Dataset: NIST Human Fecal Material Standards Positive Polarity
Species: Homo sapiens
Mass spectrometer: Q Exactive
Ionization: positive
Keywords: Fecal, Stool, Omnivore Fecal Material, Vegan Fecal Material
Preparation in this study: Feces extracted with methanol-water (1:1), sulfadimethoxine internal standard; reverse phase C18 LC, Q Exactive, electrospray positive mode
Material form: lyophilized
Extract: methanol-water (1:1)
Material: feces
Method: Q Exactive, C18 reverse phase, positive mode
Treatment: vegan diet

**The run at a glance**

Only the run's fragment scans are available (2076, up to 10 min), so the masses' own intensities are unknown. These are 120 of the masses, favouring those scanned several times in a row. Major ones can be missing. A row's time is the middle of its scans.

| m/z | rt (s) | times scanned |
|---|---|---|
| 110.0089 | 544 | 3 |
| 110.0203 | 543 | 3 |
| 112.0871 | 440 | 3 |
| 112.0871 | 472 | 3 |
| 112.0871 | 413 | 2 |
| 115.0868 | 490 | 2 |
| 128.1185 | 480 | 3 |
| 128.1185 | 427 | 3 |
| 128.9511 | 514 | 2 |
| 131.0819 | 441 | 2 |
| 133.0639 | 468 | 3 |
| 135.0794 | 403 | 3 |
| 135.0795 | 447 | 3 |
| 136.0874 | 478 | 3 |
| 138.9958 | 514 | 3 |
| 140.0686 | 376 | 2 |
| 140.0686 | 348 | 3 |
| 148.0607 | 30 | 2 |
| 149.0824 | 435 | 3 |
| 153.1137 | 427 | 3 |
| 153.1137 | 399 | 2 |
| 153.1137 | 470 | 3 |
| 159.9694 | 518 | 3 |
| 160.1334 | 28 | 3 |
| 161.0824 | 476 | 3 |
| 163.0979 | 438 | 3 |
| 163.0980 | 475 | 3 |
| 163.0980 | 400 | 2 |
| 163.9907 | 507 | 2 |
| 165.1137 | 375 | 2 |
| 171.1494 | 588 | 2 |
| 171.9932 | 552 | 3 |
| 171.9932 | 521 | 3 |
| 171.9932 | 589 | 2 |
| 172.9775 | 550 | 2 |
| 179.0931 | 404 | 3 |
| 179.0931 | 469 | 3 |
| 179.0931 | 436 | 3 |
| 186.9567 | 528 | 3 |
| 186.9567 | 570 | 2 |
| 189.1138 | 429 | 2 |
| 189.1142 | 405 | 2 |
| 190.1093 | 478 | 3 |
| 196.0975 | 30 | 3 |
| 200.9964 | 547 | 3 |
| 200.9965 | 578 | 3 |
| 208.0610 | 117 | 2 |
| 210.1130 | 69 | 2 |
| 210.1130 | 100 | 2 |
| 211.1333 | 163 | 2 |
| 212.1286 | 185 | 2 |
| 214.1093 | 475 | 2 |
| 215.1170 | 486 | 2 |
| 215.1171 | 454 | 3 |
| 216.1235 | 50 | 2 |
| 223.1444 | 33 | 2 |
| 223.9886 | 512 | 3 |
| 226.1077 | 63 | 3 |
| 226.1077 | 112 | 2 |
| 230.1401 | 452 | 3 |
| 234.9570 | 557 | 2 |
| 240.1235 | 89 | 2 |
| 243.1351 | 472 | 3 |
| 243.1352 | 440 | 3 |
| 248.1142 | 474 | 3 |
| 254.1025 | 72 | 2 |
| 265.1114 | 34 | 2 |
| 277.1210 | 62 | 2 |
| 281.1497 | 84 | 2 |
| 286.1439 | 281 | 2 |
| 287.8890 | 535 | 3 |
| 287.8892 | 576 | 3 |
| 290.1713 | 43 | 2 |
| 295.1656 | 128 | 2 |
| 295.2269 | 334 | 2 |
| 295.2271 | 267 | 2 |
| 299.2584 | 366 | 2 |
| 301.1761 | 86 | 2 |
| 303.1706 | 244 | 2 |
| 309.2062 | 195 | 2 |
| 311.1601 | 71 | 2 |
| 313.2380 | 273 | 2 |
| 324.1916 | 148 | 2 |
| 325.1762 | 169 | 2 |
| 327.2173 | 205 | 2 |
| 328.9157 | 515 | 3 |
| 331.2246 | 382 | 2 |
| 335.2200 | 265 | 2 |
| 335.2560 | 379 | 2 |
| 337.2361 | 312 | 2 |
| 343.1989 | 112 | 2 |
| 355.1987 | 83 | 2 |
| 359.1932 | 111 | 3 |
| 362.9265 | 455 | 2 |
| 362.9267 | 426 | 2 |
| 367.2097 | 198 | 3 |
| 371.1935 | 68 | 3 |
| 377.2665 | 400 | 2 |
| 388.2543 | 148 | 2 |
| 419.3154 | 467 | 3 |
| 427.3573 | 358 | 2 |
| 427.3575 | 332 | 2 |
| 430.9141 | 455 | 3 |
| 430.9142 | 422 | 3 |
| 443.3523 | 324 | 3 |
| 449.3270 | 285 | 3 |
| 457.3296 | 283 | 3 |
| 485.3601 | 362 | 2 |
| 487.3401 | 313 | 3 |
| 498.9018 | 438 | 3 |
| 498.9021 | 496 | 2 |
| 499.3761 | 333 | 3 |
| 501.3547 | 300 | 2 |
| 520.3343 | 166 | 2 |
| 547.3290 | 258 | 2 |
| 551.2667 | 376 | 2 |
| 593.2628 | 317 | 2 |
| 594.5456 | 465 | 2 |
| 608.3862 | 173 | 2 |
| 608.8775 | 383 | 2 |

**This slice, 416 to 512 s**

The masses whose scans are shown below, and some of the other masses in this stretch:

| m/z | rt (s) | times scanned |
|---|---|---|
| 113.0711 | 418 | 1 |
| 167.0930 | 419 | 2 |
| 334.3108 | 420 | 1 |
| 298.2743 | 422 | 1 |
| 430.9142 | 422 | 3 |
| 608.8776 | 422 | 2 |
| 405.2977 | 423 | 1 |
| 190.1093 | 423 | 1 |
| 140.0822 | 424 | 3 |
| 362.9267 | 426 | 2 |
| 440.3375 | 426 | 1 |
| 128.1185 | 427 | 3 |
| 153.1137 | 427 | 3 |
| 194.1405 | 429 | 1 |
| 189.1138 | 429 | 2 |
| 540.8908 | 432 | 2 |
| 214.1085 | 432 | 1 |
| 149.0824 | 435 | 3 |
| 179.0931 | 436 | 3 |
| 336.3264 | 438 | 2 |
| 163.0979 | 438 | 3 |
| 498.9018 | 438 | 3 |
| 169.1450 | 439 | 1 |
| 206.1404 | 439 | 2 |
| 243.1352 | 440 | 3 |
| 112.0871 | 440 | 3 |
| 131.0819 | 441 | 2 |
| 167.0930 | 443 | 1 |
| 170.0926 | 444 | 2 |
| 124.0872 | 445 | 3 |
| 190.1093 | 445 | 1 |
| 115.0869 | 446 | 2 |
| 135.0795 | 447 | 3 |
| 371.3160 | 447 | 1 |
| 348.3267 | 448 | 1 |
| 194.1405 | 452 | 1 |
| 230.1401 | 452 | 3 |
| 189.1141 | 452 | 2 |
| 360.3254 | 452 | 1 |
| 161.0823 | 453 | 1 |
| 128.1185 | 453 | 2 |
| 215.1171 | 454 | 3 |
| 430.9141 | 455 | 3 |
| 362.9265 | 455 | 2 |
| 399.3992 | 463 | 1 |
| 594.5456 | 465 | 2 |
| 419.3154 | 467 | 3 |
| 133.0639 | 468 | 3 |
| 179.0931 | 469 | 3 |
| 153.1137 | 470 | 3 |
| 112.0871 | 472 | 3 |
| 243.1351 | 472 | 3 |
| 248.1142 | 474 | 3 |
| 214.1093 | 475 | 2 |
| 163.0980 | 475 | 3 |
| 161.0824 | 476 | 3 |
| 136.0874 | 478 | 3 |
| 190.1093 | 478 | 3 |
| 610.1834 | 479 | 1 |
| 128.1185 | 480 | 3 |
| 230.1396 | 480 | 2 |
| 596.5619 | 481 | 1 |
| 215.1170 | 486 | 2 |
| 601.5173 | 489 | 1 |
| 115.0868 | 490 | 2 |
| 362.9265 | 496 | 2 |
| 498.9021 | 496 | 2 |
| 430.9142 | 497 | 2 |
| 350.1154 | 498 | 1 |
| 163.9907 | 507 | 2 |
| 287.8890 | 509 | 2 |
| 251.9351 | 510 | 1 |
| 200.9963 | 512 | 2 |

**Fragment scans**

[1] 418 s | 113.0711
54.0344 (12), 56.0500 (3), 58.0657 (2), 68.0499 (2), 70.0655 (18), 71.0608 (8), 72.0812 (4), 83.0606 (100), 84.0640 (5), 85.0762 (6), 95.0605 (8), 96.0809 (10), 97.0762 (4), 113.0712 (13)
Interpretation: Ion formula C5H9N2O+; adduct and structure open.
Peak formulas, by exact mass:
113.0712: C5H9N2O+ precursor
95.0605: C5H7N2+ (H2O lost)
85.0762: C4H9N2+ (CO lost)
83.0606: C4H7N2+ (CH2O lost)
71.0608: C3H7N2+ (C2H2O lost)
70.0655: C4H8N+ (HNCO lost)
54.0344: C3H4N+ (C2H5NO lost)

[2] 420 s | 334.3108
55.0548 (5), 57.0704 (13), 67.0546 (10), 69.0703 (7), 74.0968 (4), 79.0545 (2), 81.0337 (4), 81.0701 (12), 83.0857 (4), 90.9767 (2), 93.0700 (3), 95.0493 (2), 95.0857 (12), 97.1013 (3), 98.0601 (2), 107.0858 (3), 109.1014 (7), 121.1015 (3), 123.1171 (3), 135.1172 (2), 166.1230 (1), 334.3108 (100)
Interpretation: Ion formula C22H40NO+; adduct and structure open. Class: Fatty Acyls.
Peak formulas, by exact mass:
334.3108: C22H40NO+ precursor
166.1230: C10H16NO+
135.1172: C10H15+
123.1171: C9H15+
121.1015: C9H13+
109.1014: C8H13+
107.0858: C8H11+
98.0601: C5H8NO+
97.1013: C7H13+
95.0857: C7H11+
95.0493: C6H7O+
93.0700: C7H9+
83.0857: C6H11+
81.0701: C6H9+
81.0337: C5H5O+
79.0545: C6H7+
74.0968: C4H12N+
69.0703: C5H9+
67.0546: C5H7+
57.0704: C4H9+
55.0548: C4H7+

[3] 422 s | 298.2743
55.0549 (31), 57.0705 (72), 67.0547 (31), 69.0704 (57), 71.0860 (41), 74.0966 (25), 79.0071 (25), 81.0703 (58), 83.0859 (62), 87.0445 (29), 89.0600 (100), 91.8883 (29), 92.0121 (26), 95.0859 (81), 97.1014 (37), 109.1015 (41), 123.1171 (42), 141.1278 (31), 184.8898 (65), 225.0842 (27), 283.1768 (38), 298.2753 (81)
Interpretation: Ion formula C18H36NO2+; adduct and structure open.
Peak formulas, by exact mass:
298.2753: C18H36NO2+ precursor
141.1278: C9H17O+
123.1171: C9H15+
109.1015: C8H13+
97.1014: C7H13+
95.0859: C7H11+
87.0445: C4H7O2+
83.0859: C6H11+
81.0703: C6H9+
71.0860: C5H11+
69.0704: C5H9+
67.0547: C5H7+
57.0705: C4H9+
55.0549: C4H7+

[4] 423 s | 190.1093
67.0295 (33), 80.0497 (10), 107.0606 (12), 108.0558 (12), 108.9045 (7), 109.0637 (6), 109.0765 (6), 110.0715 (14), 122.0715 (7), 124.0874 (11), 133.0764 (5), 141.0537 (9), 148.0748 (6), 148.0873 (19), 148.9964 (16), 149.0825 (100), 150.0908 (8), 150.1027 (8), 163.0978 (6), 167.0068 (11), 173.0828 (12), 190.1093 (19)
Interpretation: Ion formula C9H12N5+; adduct and structure open.
Peak formulas, by exact mass:
190.1093: C9H12N5+ precursor
173.0828: C9H9N4+ (NH3 lost)
163.0978: C8H11N4+ (HCN lost)
150.1027: C8H12N3+ (CN2 lost)
149.0825: C7H9N4+ (C2H3N lost)
148.0873: C8H10N3+ (CH2N2 lost)
133.0764: C8H9N2+ (CH3N3 lost)
124.0874: C6H10N3+ (C3H2N2 lost)
122.0715: C6H8N3+ (C3H4N2 lost)
110.0715: C5H8N3+ (C4H4N2 lost)
109.0765: C6H9N2+ (C3H3N3 lost)
108.0558: C5H6N3+ (C4H6N2 lost)
107.0606: C6H7N2+ (C3H5N3 lost)
80.0497: C5H6N+
67.0295: C3H3N2+

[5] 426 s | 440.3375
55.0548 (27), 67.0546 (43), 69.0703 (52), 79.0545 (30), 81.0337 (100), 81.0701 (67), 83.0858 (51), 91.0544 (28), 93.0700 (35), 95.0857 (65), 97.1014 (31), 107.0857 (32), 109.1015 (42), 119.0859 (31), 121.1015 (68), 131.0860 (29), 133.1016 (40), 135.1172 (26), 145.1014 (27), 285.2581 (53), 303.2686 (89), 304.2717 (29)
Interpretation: Likely formula C25H42O5 ([M+NH4]+, ion C25H46NO5+). Class: Fatty Acyls.
Peak formulas, by exact mass:
303.2686: C21H35O+
145.1014: C11H13+
135.1172: C10H15+
133.1016: C10H13+
131.0860: C10H11+
121.1015: C9H13+
119.0859: C9H11+
109.1015: C8H13+
107.0857: C8H11+
97.1014: C7H13+
95.0857: C7H11+
93.0700: C7H9+
91.0544: C7H7+
83.0858: C6H11+
81.0701: C6H9+
81.0337: C5H5O+
79.0545: C6H7+
69.0703: C5H9+
67.0546: C5H7+
55.0548: C4H7+

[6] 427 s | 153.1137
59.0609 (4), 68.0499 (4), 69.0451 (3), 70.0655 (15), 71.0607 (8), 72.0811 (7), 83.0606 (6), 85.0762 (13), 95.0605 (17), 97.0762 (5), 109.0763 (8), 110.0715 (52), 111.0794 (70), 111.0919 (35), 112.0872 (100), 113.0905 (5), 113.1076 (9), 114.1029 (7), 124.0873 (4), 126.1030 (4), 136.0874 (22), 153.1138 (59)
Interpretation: Ion formula C7H13N4+; adduct and structure open.
Peak formulas, by exact mass:
153.1138: C7H13N4+ precursor
136.0874: C7H10N3+ (NH3 lost)
114.1029: C5H12N3+ (C2HN lost)
113.1076: C6H13N2+ (CN2 lost)
112.0872: C5H10N3+ (C2H3N lost)
111.0919: C6H11N2+ (CH2N2 lost)
110.0715: C5H8N3+ (C2H5N lost)
109.0763: C6H9N2+ (CH4N2 lost)
97.0762: C5H9N2+ (C2H4N2 lost)
95.0605: C5H7N2+ (C2H6N2 lost)
85.0762: C4H9N2+ (C3H4N2 lost)
83.0606: C4H7N2+ (C3H6N2 lost)
72.0811: C4H10N+ (C3H3N3 lost)
71.0607: C3H7N2+ (C4H6N2 lost)
70.0655: C4H8N+ (C3H5N3 lost)
68.0499: C4H6N+ (C3H7N3 lost)
59.0609: C2H7N2+ (C5H6N2 lost)

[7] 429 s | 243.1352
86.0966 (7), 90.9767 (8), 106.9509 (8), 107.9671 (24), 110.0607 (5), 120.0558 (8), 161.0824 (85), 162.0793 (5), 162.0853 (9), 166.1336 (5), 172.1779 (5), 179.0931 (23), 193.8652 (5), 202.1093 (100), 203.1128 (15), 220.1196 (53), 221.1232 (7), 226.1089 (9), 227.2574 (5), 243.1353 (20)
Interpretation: Ion formula C12H15N6+; adduct and structure open. Another ion of the same compound would help confirm this.
Peak formulas, by exact mass:
243.1353: C12H15N6+ precursor
226.1089: C12H12N5+ (NH3 lost)
202.1093: C10H12N5+ (C2H3N lost)
161.0824: C8H9N4+ (C4H6N2 lost)
120.0558: C6H6N3+

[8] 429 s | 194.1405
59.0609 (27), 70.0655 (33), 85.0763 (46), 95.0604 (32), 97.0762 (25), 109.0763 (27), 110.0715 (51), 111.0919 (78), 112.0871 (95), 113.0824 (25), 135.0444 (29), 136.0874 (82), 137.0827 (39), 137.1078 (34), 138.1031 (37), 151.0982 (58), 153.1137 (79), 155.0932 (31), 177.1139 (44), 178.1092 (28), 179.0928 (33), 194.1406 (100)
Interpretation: Ion formula C9H16N5+; adduct and structure open.
Peak formulas, by exact mass:
194.1406: C9H16N5+ precursor
178.1092: C8H12N5+ (CH4 lost)
153.1137: C7H13N4+ (C2H3N lost)
151.0982: C7H11N4+ (C2H5N lost)
138.1031: C7H12N3+ (C2H4N2 lost)
137.1078: C8H13N2+ (CH3N3 lost)
137.0827: C6H9N4+ (C3H7N lost)
136.0874: C7H10N3+ (C2H6N2 lost)
113.0824: C4H9N4+ (C5H7N lost)
112.0871: C5H10N3+ (C4H6N2 lost)
111.0919: C6H11N2+ (C3H5N3 lost)
110.0715: C5H8N3+ (C4H8N2 lost)
109.0763: C6H9N2+ (C3H7N3 lost)
97.0762: C5H9N2+ (C4H7N3 lost)
95.0604: C5H7N2+ (C4H9N3 lost)
85.0763: C4H9N2+
70.0655: C4H8N+
59.0609: C2H7N2+

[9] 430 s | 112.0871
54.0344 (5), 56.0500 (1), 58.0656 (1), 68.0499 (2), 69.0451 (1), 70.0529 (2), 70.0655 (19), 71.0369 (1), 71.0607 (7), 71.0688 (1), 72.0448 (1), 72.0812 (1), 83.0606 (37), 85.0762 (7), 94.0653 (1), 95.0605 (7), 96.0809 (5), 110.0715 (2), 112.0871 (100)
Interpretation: Ion formula C5H10N3+; adduct and structure open.
Peak formulas, by exact mass:
112.0871: C5H10N3+ precursor
95.0605: C5H7N2+ (NH3 lost)
85.0762: C4H9N2+ (HCN lost)
83.0606: C4H7N2+ (CH3N lost)
71.0607: C3H7N2+ (C2H3N lost)
70.0655: C4H8N+ (CH2N2 lost)
68.0499: C4H6N+ (CH4N2 lost)
54.0344: C3H4N+ (C2H6N2 lost)

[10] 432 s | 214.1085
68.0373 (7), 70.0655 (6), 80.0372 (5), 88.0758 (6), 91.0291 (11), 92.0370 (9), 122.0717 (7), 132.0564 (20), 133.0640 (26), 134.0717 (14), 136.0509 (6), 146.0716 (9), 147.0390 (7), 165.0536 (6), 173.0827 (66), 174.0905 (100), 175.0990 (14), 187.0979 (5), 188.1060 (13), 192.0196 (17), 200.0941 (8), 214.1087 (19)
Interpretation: Ion formula C11H12N5+; adduct and structure open.
Peak formulas, by exact mass:
214.1087: C11H12N5+ precursor
200.0941: C10H10N5+ (CH2 lost)
188.1060: C10H12N4+•
187.0979: C10H11N4+ (HCN lost)
175.0990: C9H11N4+ (C2HN lost)
174.0905: C9H10N4+•
173.0827: C9H9N4+ (C2H3N lost)
146.0716: C8H8N3+ (C3H4N2 lost)
134.0717: C7H8N3+ (C4H4N2 lost)
133.0640: C7H7N3+•
132.0564: C7H6N3+ (C4H6N2 lost)
122.0717: C6H8N3+ (C5H4N2 lost)
91.0291: C5H3N2+
70.0655: C4H8N+

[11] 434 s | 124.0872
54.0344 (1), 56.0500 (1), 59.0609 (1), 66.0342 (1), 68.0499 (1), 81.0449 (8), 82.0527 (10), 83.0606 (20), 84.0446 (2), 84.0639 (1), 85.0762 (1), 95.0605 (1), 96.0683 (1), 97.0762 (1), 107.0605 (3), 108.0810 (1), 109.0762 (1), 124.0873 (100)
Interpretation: Ion formula C6H10N3+; adduct and structure open.
Peak formulas, by exact mass:
124.0873: C6H10N3+ precursor
107.0605: C6H7N2+ (NH3 lost)
97.0762: C5H9N2+ (HCN lost)
95.0605: C5H7N2+ (CH3N lost)
85.0762: C4H9N2+ (C2HN lost)
83.0606: C4H7N2+ (C2H3N lost)
81.0449: C4H5N2+ (C2H5N lost)
68.0499: C4H6N+ (C2H4N2 lost)
59.0609: C2H7N2+ (C4H3N lost)
56.0500: C3H6N+ (C3H4N2 lost)
54.0344: C3H4N+ (C3H6N2 lost)

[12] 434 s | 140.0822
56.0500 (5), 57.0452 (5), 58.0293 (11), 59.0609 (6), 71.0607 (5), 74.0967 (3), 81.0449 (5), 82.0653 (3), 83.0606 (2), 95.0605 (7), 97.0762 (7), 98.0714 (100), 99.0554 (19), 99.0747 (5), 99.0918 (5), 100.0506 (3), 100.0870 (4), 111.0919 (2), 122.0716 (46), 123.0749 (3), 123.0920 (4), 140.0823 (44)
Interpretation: Likely formula C6H9N3O ([M+H]+, ion C6H10N3O+).
Peak formulas, by exact mass:
140.0823: C6H10N3O+ precursor
122.0716: C6H8N3+ (H2O lost)
99.0554: C4H7N2O+ (C2H3N lost)
98.0714: C4H8N3+ (C2H2O lost)
97.0762: C5H9N2+ (HNCO lost)
95.0605: C5H7N2+ (CH3NO lost)
81.0449: C4H5N2+ (C2H5NO lost)
71.0607: C3H7N2+ (C3H3NO lost)
59.0609: C2H7N2+ (C4H3NO lost)
58.0293: C2H4NO+ (C4H6N2 lost)
57.0452: C2H5N2+ (C4H5NO lost)
56.0500: C3H6N+ (C3H4N2O lost)

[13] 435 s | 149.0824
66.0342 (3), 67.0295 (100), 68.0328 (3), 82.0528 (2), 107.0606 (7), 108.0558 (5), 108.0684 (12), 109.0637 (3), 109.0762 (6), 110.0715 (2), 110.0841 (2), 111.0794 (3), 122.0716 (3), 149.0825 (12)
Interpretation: Ion formula C7H9N4+; adduct and structure open.
Peak formulas, by exact mass:
149.0825: C7H9N4+ precursor
109.0762: C6H9N2+ (CN2 lost)
108.0684: C6H8N2+•
108.0558: C5H6N3+ (C2H3N lost)
107.0606: C6H7N2+ (CH2N2 lost)
67.0295: C3H3N2+ (C4H6N2 lost)

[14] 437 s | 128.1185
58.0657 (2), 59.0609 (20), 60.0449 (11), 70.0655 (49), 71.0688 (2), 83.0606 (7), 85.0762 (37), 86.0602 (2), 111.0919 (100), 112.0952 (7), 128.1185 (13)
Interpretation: Ion formula C6H14N3+; adduct and structure open.
Peak formulas, by exact mass:
128.1185: C6H14N3+ precursor
111.0919: C6H11N2+ (NH3 lost)
85.0762: C4H9N2+ (C2H5N lost)
83.0606: C4H7N2+ (C2H7N lost)
70.0655: C4H8N+ (C2H6N2 lost)
59.0609: C2H7N2+ (C4H7N lost)
Candidates for C6H13N3 [M+H]+, with the chance of each:
2-(2-methyl-4,5-dihydroimidazol-1-yl)ethanamine, CC1=NCCN1CCN: 0.10
something else: 0.90

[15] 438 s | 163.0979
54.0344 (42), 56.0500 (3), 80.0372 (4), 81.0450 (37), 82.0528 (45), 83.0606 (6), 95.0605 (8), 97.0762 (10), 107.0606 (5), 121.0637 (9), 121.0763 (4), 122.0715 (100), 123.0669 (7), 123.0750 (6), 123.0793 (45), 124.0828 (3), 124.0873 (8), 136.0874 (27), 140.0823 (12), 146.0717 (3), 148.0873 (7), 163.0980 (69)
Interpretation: Ion formula C8H11N4+; adduct and structure open.
Peak formulas, by exact mass:
163.0980: C8H11N4+ precursor
136.0874: C7H10N3+ (HCN lost)
124.0873: C6H10N3+ (C2HN lost)
123.0793: C6H9N3+•
123.0669: C5H7N4+ (C3H4 lost)
122.0715: C6H8N3+ (C2H3N lost)
107.0606: C6H7N2+ (C2H4N2 lost)
97.0762: C5H9N2+ (C3H2N2 lost)
95.0605: C5H7N2+ (C3H4N2 lost)
83.0606: C4H7N2+ (C4H4N2 lost)
81.0450: C4H5N2+ (C4H6N2 lost)
54.0344: C3H4N+

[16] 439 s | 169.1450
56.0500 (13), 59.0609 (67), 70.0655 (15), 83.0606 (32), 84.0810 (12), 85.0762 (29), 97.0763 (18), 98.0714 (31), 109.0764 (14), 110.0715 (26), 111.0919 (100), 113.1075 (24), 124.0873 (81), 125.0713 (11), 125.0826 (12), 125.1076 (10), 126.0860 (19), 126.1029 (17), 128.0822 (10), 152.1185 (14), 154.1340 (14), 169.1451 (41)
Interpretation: Ion formula C8H17N4+; adduct and structure open.
Peak formulas, by exact mass:
169.1451: C8H17N4+ precursor
152.1185: C8H14N3+ (NH3 lost)
126.1029: C6H12N3+ (C2H5N lost)
125.1076: C7H13N2+ (CH4N2 lost)
125.0826: C5H9N4+ (C3H8 lost)
124.0873: C6H10N3+ (C2H7N lost)
113.1075: C6H13N2+ (C2H4N2 lost)
111.0919: C6H11N2+ (C2H6N2 lost)
110.0715: C5H8N3+ (C3H9N lost)
109.0764: C6H9N2+ (C2H8N2 lost)
98.0714: C4H8N3+ (C4H9N lost)
97.0763: C5H9N2+ (C3H8N2 lost)
85.0762: C4H9N2+ (C4H8N2 lost)
84.0810: C5H10N+ (C3H7N3 lost)
83.0606: C4H7N2+ (C4H10N2 lost)
70.0655: C4H8N+ (C4H9N3 lost)
59.0609: C2H7N2+
56.0500: C3H6N+

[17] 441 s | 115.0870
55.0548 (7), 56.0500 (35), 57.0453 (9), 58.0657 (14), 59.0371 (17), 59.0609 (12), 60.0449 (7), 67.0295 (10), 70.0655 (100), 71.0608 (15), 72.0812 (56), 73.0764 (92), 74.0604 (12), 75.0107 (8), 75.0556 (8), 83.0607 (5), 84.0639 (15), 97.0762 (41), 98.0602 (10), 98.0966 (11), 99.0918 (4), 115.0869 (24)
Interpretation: Likely formula C5H10N2O ([M+H]+, ion C5H11N2O+).
Peak formulas, by exact mass:
115.0869: C5H11N2O+ precursor
98.0602: C5H8NO+ (NH3 lost)
97.0762: C5H9N2+ (H2O lost)
83.0607: C4H7N2+ (CH4O lost)
75.0556: C2H7N2O+ (C3H4 lost)
74.0604: C3H8NO+ (C2H3N lost)
73.0764: C3H9N2+ (C2H2O lost)
72.0812: C4H10N+ (HNCO lost)
71.0608: C3H7N2+ (C2H4O lost)
70.0655: C4H8N+ (CH3NO lost)
67.0295: C3H3N2+
60.0449: C2H6NO+ (C3H5N lost)
59.0609: C2H7N2+ (C3H4O lost)
58.0657: C3H8N+ (C2H3NO lost)
57.0453: C2H5N2+ (C3H6O lost)
56.0500: C3H6N+ (C2H5NO lost)
55.0548: C4H7+ (CH4N2O lost)

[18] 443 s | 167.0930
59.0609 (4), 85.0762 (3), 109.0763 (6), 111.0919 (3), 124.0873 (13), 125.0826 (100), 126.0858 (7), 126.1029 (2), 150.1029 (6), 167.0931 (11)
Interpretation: Likely formula C7H10N4O ([M+H]+, ion C7H11N4O+).
Peak formulas, by exact mass:
167.0931: C7H11N4O+ precursor
125.0826: C5H9N4+ (C2H2O lost)
124.0873: C6H10N3+ (HNCO lost)
109.0763: C6H9N2+ (CH2N2O lost)
Candidates for C7H10N4O [M+H]+, with the chance of each:
CC(=O)Nc1nc(C)nc(C)n1 (in silico): 0.06
CC(=O)Nc1nnc(C)c(C)n1 (in silico): 0.05
N-[6-(methylamino)pyrimidin-4-yl]acetamide, CNc1cc(NC(C)=O)ncn1: 0.04
something else: 0.85

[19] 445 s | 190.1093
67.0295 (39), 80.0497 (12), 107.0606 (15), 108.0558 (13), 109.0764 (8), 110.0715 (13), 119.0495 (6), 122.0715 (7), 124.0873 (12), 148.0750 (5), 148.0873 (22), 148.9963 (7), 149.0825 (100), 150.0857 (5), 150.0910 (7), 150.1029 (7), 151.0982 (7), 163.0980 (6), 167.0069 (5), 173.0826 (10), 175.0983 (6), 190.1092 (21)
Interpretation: Ion formula C9H12N5+; adduct and structure open.
Peak formulas, by exact mass:
190.1092: C9H12N5+ precursor
173.0826: C9H9N4+ (NH3 lost)
163.0980: C8H11N4+ (HCN lost)
151.0982: C7H11N4+ (C2HN lost)
150.1029: C8H12N3+ (CN2 lost)
149.0825: C7H9N4+ (C2H3N lost)
148.0873: C8H10N3+ (CH2N2 lost)
124.0873: C6H10N3+ (C3H2N2 lost)
122.0715: C6H8N3+ (C3H4N2 lost)
110.0715: C5H8N3+ (C4H4N2 lost)
109.0764: C6H9N2+ (C3H3N3 lost)
108.0558: C5H6N3+ (C4H6N2 lost)
107.0606: C6H7N2+ (C3H5N3 lost)
80.0497: C5H6N+
67.0295: C3H3N2+

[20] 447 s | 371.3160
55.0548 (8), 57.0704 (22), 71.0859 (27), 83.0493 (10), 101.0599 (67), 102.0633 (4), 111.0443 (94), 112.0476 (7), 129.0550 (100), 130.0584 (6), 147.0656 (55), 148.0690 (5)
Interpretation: Neutral formula C22H42O4 ([M+H]+); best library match Di(2-ethylhexyl) adipate, SMILES CCCCC(CC)COC(=O)CCCCC(=O)OCC(CC)CCCC.
Peak formulas, by exact mass:
147.0656: C6H11O4+
129.0550: C6H9O3+
111.0443: C6H7O2+
101.0599: C5H9O2+
83.0493: C5H7O+
71.0859: C5H11+
57.0704: C4H9+ (*CCCC)
55.0548: C4H7+

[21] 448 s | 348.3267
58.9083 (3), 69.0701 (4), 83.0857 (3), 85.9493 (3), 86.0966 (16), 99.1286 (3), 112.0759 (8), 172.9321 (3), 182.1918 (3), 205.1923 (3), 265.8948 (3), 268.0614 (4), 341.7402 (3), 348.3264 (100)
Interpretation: Best ion formula, uncertain: C23H42NO+.
Peak formulas, by exact mass:
348.3264: C23H42NO+ precursor
112.0759: C6H10NO+
86.0966: C5H12N+
83.0857: C6H11+
69.0701: C5H9+

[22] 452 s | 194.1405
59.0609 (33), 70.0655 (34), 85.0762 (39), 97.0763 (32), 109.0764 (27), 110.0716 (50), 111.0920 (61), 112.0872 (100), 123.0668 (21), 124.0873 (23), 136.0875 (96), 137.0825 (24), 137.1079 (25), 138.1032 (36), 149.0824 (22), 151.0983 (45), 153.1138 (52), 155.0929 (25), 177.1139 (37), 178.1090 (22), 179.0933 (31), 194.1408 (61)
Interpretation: Ion formula C9H16N5+; adduct and structure open.
Peak formulas, by exact mass:
194.1408: C9H16N5+ precursor
178.1090: C8H12N5+ (CH4 lost)
153.1138: C7H13N4+ (C2H3N lost)
151.0983: C7H11N4+ (C2H5N lost)
149.0824: C7H9N4+ (C2H7N lost)
138.1032: C7H12N3+ (C2H4N2 lost)
137.1079: C8H13N2+ (CH3N3 lost)
137.0825: C6H9N4+ (C3H7N lost)
136.0875: C7H10N3+ (C2H6N2 lost)
124.0873: C6H10N3+ (C3H6N2 lost)
123.0668: C5H7N4+ (C4H9N lost)
112.0872: C5H10N3+ (C4H6N2 lost)
111.0920: C6H11N2+ (C3H5N3 lost)
110.0716: C5H8N3+ (C4H8N2 lost)
109.0764: C6H9N2+ (C3H7N3 lost)
97.0763: C5H9N2+ (C4H7N3 lost)
85.0762: C4H9N2+
70.0655: C4H8N+
59.0609: C2H7N2+

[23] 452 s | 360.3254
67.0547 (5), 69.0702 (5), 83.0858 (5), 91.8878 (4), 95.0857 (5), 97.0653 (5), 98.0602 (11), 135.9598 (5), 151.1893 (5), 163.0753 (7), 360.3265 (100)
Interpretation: Best ion formula, uncertain: C24H42NO+. This scan alone may not settle the call.
Peak formulas, by exact mass:
360.3265: C24H42NO+ precursor
98.0602: C5H8NO+
97.0653: C6H9O+
95.0857: C7H11+
83.0858: C6H11+
69.0702: C5H9+
67.0547: C5H7+

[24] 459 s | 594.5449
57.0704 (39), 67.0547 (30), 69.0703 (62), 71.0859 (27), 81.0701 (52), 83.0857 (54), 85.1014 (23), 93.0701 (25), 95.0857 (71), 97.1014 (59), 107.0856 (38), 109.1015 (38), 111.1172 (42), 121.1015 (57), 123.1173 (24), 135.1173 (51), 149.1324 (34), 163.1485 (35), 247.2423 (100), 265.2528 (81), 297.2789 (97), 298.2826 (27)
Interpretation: Likely formula C37H68O4 ([M+NH4]+, ion C37H72NO4+). Class: Fatty Acyls.
Peak formulas, by exact mass:
297.2789: C19H37O2+
265.2528: C18H33O+
247.2423: C18H31+
163.1485: C12H19+
149.1324: C11H17+
135.1173: C10H15+
123.1173: C9H15+
121.1015: C9H13+
111.1172: C8H15+
109.1015: C8H13+
107.0856: C8H11+
97.1014: C7H13+
95.0857: C7H11+
93.0701: C7H9+
85.1014: C6H13+
83.0857: C6H11+
81.0701: C6H9+
71.0859: C5H11+
69.0703: C5H9+
67.0547: C5H7+
57.0704: C4H9+
Candidates for C37H68O4 [M+NH4]+, with the chance of each:
methyl (Z,12R)-12-[(Z)-octadec-9-enoyl]oxyoctadec-9-enoate, CCCCCCCCC=CCCCCCCCC(=O)OC(CC=CCCCCCCCC(=O)OC)CCCCCC: 0.09
[(Z)-octadec-9-enoyl]oxymethyl (Z)-octadec-9-enoate, CCCCCCCCC=CCCCCCCCC(=O)OCOC(=O)CCCCCCCC=CCCCCCCCC: 0.03
something else: 0.88

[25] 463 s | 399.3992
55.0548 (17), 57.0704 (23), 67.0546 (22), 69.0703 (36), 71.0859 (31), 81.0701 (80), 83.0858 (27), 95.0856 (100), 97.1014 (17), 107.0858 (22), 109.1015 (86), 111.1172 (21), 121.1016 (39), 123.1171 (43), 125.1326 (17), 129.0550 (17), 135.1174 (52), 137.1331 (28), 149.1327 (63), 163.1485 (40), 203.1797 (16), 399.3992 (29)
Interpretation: Ion formula C29H51+; adduct and structure open.
Peak formulas, by exact mass:
399.3992: C29H51+ precursor
203.1797: C15H23+
163.1485: C12H19+
149.1327: C11H17+
137.1331: C10H17+
135.1174: C10H15+
125.1326: C9H17+
123.1171: C9H15+
121.1016: C9H13+
111.1172: C8H15+
109.1015: C8H13+
107.0858: C8H11+
97.1014: C7H13+
95.0856: C7H11+
83.0858: C6H11+
81.0701: C6H9+
71.0859: C5H11+
69.0703: C5H9+
67.0546: C5H7+
57.0704: C4H9+
55.0548: C4H7+

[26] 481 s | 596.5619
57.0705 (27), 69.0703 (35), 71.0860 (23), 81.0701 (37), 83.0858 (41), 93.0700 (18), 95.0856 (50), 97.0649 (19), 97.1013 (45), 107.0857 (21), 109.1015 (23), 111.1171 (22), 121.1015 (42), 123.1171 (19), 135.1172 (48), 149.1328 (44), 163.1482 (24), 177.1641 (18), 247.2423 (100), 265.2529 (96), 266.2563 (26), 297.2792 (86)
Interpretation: Likely formula C37H70O4 ([M+NH4]+, ion C37H74NO4+).
Peak formulas, by exact mass:
297.2792: C19H37O2+
265.2529: C18H33O+
247.2423: C18H31+
177.1641: C13H21+
163.1482: C12H19+
149.1328: C11H17+
135.1172: C10H15+
123.1171: C9H15+
121.1015: C9H13+
111.1171: C8H15+
109.1015: C8H13+
107.0857: C8H11+
97.1013: C7H13+
97.0649: C6H9O+
95.0856: C7H11+
93.0700: C7H9+
83.0858: C6H11+
81.0701: C6H9+
71.0860: C5H11+
69.0703: C5H9+
57.0705: C4H9+

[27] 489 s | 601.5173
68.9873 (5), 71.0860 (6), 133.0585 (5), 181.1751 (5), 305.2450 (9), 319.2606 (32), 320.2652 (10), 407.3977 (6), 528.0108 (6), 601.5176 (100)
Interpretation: Likely formula C37H70O4 ([M+Na]+, ion C37H70NaO4+). Another ion of the same compound would help confirm this.
Peak formulas, by exact mass:
601.5176: C37H70NaO4+ precursor
319.2606: C19H36NaO2+
305.2450: C18H34NaO2+
71.0860: C5H11+

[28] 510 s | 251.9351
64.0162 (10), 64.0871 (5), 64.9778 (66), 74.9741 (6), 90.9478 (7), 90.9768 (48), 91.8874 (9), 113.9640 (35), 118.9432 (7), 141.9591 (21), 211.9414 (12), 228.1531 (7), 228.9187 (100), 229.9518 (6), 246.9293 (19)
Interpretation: Likely inorganic or metal-containing ion.

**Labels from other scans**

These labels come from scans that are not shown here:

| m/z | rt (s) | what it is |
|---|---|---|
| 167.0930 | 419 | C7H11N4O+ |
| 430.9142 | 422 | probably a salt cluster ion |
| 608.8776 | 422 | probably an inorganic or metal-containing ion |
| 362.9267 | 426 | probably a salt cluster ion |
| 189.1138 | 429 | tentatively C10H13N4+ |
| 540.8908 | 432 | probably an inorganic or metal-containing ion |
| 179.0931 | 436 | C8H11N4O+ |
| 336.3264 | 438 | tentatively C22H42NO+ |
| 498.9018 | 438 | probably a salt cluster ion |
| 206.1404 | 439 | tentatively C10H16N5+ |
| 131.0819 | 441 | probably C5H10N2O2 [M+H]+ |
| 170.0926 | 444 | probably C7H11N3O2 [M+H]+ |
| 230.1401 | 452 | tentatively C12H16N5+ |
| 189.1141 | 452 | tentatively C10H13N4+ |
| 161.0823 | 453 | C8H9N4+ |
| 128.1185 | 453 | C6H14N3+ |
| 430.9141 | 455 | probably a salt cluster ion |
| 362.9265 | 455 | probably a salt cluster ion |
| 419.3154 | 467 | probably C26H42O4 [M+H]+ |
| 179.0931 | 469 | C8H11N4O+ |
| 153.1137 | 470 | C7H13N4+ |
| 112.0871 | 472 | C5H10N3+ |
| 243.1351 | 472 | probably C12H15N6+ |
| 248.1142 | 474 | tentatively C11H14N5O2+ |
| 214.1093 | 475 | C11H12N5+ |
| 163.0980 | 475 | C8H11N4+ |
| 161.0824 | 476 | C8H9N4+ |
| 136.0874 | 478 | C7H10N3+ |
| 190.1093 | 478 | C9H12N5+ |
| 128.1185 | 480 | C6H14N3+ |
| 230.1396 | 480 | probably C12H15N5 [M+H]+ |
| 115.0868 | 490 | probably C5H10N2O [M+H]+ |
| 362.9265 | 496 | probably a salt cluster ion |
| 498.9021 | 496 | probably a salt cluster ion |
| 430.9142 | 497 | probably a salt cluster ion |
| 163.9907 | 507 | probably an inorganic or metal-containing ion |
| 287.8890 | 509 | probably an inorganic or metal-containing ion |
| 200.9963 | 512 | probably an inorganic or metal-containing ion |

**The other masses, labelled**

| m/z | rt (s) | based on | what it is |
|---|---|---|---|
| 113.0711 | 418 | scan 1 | C5H9N2O+ |
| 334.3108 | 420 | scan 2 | C22H40NO+ |
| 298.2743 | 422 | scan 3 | C18H36NO2+ |
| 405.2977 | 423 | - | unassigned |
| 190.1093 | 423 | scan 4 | C9H12N5+ |
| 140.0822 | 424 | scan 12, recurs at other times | probably C6H9N3O [M+H]+ (perhaps background, or a peak's tail) |
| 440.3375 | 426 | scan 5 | probably C25H42O5 [M+NH4]+ |
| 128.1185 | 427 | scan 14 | C6H14N3+ |
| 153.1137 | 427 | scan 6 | C7H13N4+ |
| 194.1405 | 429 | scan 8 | C9H16N5+ |
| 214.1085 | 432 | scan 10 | C11H12N5+ |
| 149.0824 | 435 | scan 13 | C7H9N4+ |
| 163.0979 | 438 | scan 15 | C8H11N4+ |
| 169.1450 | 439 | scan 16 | C8H17N4+ |
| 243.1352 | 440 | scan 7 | probably C12H15N6+ |
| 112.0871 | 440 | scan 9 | C5H10N3+ |
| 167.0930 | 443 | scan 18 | probably C7H10N4O [M+H]+ |
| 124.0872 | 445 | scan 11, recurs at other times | C6H10N3+ (perhaps background, or a peak's tail) |
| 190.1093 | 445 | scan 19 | C9H12N5+ |
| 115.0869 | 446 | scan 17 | probably C5H10N2O [M+H]+ |
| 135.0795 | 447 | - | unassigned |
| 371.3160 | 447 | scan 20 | putatively Di(2-ethylhexyl) adipate, C22H42O4 [M+H]+, usually a lab contaminant |
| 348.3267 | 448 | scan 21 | tentatively C23H42NO+ |
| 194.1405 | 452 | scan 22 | C9H16N5+ |
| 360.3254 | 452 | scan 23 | tentatively C24H42NO+ |
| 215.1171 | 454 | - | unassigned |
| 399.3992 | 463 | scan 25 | C29H51+ |
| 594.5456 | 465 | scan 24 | probably C37H68O4 [M+NH4]+ |
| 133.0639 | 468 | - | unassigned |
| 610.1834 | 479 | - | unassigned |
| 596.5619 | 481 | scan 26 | probably C37H70O4 [M+NH4]+ |
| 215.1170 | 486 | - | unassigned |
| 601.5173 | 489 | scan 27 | probably C37H70O4 [M+Na]+ |
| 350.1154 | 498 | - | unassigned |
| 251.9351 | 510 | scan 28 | probably an inorganic or metal-containing ion |